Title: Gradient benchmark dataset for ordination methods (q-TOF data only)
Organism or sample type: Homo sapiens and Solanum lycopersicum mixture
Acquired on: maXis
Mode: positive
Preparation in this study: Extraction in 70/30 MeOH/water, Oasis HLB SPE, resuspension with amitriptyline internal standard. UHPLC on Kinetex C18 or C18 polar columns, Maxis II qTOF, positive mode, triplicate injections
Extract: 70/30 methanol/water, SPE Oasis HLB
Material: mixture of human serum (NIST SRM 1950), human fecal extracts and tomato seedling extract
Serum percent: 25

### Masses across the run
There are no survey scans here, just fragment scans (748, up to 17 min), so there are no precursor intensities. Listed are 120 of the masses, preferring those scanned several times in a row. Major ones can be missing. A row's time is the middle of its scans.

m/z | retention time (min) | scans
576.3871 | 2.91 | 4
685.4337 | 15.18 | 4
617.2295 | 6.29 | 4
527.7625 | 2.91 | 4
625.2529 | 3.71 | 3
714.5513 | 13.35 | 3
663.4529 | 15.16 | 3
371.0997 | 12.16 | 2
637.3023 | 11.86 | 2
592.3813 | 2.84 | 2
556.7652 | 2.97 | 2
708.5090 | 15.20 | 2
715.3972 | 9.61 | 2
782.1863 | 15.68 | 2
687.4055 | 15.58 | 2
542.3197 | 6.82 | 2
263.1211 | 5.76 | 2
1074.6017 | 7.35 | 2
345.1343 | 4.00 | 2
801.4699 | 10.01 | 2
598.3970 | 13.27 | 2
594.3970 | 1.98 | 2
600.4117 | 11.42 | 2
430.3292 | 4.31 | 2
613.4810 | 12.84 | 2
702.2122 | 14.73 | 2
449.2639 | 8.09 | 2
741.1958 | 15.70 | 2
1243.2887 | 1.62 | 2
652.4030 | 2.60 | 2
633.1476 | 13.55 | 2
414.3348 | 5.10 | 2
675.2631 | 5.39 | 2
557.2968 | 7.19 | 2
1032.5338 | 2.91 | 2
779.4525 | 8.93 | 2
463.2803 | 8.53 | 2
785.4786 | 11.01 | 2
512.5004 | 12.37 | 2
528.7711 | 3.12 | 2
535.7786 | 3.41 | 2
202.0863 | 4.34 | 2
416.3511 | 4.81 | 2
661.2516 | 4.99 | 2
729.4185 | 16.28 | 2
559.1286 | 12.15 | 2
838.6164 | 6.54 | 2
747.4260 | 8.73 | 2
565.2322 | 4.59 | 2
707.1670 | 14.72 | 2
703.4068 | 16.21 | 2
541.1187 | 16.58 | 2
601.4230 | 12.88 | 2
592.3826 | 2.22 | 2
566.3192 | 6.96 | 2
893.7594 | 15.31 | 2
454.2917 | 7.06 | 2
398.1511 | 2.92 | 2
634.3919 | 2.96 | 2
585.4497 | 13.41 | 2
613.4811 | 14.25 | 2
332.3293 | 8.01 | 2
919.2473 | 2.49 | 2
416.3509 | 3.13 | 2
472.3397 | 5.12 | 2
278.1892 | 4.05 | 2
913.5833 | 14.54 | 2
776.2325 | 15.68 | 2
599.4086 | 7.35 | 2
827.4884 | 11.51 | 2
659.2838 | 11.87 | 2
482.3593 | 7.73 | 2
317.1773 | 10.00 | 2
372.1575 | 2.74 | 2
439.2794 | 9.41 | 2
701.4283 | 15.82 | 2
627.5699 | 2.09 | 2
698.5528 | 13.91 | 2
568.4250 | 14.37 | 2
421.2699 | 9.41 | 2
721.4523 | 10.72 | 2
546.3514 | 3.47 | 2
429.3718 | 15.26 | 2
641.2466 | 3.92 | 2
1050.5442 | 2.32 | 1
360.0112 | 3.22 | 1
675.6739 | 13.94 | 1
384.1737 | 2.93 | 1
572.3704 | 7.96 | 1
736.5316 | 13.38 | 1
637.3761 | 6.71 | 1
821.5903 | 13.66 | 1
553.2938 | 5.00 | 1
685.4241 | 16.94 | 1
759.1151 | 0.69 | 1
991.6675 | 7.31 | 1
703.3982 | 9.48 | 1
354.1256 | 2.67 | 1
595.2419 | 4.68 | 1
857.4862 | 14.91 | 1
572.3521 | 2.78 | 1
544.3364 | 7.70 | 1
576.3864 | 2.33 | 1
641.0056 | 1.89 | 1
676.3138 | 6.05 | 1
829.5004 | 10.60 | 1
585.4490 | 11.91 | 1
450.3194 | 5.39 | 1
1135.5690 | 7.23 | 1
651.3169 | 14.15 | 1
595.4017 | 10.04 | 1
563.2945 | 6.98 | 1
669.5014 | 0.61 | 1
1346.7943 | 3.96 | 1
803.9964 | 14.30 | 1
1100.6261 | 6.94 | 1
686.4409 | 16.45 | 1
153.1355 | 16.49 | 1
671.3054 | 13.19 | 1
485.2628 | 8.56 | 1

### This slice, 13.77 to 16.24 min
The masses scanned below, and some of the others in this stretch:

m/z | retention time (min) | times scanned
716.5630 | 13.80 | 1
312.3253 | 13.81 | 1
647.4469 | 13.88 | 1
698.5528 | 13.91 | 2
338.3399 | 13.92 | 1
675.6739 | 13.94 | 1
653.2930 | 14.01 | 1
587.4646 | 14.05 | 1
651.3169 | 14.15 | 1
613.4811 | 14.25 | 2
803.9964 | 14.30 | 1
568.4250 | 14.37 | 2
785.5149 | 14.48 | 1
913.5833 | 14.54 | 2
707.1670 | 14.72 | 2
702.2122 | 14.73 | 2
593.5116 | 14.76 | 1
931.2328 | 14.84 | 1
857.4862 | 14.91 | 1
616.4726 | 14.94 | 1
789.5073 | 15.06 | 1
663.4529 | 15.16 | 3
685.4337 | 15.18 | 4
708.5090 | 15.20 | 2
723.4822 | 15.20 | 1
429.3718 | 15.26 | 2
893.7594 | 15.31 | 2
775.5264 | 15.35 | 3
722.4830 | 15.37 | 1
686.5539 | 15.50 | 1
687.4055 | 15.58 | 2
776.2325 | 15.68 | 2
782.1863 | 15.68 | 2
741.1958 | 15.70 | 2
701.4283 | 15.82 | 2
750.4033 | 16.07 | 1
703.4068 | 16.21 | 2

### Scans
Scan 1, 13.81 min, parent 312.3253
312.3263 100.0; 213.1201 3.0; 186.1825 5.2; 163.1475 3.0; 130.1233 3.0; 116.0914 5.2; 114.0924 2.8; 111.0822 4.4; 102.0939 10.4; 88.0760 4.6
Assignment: C20H42NO+; most likely C20H41NO as [M+H]+. No structure assigned.

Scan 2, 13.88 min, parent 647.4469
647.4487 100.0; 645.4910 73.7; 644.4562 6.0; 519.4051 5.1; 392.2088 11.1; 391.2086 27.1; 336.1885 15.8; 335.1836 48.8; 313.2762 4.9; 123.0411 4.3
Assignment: Ion formula probably C36H64NaO8+.

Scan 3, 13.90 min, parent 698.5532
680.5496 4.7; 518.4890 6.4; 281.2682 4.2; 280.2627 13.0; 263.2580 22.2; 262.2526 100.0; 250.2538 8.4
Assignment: Tentatively the lipid HexCer 34:2;O2 (C40H75NO8, [M+H]+). This scan alone may not settle the call.
Fragment ions:
- 262.2526: C18H32N+
- 280.2627: C18H34NO+
- 518.4890: C34H64NO2+

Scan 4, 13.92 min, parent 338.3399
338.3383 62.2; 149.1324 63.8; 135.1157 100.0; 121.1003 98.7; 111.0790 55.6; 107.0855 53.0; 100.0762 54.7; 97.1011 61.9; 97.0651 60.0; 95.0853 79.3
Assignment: Formula candidates: C22H44NO+, score 0.91. If right, neutral C22H43NO, [M+H]+. Assuming C22H44NO+: peaks explained: 149.1324 C11H17+, 135.1157 C10H15+, 121.1003 C9H13+, 107.0855 C8H11+, 100.0762 C5H10NO+, 97.1011 C7H13+, 97.0651 C6H9O+, 95.0853 C7H11+. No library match.

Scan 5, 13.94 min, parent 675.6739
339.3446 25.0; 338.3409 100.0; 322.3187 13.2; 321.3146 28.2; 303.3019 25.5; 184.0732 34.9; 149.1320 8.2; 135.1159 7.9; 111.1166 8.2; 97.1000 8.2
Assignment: Possibly a dimer of the ion at 338.3409. Small ions: 149.1320 C11H17+, 135.1159 C10H15+, 111.1166 C8H15+. No confident formula. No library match.

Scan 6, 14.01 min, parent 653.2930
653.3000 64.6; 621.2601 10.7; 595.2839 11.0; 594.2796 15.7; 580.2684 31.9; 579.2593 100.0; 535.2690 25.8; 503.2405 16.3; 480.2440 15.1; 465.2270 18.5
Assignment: C37H41N4O7+; most likely C37H40N4O7 as [M+H]+. No structure assigned.
Fragment ions:
- 480.2440: C34H30N3+
- 579.2593: C34H35N4O5+ (C3H6O2 lost)
- 580.2684: C36H38NO6+ (CH3N3O lost)
- 594.2796: C35H38N4O5+•
- 653.3000: C37H41N4O7+ precursor

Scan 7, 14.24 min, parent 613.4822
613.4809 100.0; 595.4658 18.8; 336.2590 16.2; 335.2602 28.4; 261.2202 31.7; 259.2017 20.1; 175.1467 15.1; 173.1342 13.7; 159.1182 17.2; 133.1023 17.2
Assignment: Composition C39H65O5+; not identified further. This scan alone may not settle the call.

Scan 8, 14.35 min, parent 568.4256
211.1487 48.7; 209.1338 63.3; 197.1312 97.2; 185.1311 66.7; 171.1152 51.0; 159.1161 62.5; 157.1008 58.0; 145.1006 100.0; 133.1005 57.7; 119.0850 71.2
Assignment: Small ions: 159.1161 C12H15+, 157.1008 C12H13+, 145.1006 C11H13+, 133.1005 C10H13+, 119.0850 C9H11+. No confident formula. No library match.

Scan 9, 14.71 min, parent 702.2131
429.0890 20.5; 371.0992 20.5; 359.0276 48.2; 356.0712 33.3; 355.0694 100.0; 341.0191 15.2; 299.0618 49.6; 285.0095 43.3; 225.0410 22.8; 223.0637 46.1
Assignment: Likely siloxane background ion.

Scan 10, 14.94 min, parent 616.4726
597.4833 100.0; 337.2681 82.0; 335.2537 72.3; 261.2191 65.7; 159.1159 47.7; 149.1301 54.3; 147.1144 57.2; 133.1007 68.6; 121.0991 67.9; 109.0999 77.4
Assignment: Small ions: 159.1159 C12H15+, 133.1007 C10H13+. No confident formula. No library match.

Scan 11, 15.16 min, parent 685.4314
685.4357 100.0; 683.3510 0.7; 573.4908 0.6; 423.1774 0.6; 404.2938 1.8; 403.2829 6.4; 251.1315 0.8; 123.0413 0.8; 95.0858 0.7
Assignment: Composition C42H63NaO4P+; not identified further. Another ion of the same compound would help confirm this.

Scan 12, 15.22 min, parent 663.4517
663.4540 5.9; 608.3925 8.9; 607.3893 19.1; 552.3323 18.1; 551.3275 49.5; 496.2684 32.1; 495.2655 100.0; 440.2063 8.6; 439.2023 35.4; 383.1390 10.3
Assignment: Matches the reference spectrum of Tris(2,4-di-tert-butylphenyl)phosphate. Formula C42H63O4P, ion [M+H]+, structure CC(C)(C)c1ccc(OP(=O)(Oc2ccc(C(C)(C)C)cc2C(C)(C)C)Oc2ccc(C(C)(C)C)cc2C(C)(C)C)c(C(C)(C)C)c1.
Fragment ions:
- 383.1390: C22H24O4P+
- 439.2023: C26H32O4P+
- 495.2655: C30H40O4P+
- 551.3275: C34H48O4P+
- 607.3893: C38H56O4P+ (C4H8 lost)
- 663.4540: C42H64O4P+ precursor

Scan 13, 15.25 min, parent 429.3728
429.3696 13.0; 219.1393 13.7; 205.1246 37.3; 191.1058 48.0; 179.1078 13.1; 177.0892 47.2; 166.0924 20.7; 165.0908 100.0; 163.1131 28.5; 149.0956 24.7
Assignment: Composition C29H49O2+; not identified further. This scan alone may not settle the call.

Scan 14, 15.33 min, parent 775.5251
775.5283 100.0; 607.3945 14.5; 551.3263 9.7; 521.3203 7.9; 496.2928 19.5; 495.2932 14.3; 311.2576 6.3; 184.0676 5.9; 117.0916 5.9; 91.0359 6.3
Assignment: Small ions: 117.0916 C6H13O2+. No confident formula. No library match.

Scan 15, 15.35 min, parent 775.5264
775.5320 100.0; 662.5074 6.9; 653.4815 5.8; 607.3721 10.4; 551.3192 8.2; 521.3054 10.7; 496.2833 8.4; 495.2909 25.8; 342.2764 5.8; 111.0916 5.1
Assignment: Small ions: 111.0916 C6H11N2+. No confident formula. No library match.

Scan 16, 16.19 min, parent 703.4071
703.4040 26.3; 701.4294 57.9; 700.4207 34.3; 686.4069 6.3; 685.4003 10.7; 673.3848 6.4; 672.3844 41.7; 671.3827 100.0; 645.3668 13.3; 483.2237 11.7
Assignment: Neutral losses: H2O to 685.4003, CH4O to 671.3827. No confident formula. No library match.

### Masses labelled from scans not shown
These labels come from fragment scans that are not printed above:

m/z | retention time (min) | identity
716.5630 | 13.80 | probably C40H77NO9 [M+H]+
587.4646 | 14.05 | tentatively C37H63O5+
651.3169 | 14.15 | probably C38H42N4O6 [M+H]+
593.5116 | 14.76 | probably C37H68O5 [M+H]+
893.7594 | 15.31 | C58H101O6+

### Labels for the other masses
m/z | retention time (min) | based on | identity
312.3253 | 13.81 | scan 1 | probably C20H41NO [M+H]+
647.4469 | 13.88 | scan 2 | tentatively C36H64NaO8+
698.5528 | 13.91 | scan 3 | tentatively HexCer 34:2;O2, C40H75NO8 [M+H]+
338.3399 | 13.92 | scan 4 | no label
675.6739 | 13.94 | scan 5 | no label
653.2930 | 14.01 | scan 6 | probably C37H40N4O7 [M+H]+
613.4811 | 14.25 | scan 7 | probably C39H65O5+
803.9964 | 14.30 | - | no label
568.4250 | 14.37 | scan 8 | no label
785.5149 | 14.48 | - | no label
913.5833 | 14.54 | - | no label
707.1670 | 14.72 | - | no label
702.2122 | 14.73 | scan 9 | probably a siloxane background ion
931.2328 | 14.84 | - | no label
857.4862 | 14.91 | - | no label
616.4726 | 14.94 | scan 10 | no label
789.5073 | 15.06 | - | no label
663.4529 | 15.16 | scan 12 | putatively Tris(2,4-di-tert-butylphenyl)phosphate, C42H63O4P [M+H]+, usually a lab contaminant
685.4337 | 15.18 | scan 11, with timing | probably [M+Na]+ of the molecule that gives 663.4529 (putatively Tris(2,4-di-tert-butylphenyl)phosphate), usually a lab contaminant
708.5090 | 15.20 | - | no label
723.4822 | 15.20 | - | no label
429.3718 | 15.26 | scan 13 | probably C29H49O2+
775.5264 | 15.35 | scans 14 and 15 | no label
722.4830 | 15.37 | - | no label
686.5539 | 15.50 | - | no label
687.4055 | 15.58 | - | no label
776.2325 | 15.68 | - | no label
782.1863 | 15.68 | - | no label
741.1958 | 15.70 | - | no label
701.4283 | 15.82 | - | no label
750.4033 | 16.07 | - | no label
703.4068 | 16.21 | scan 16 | no label

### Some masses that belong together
- At 15.16 min, 2 masses probably come from one molecule, putatively Tris(2,4-di-tert-butylphenyl)phosphate (C42H63O4P), usually a lab contaminant: 663.4529 [M+H]+ and 685.4337 [M+Na]+.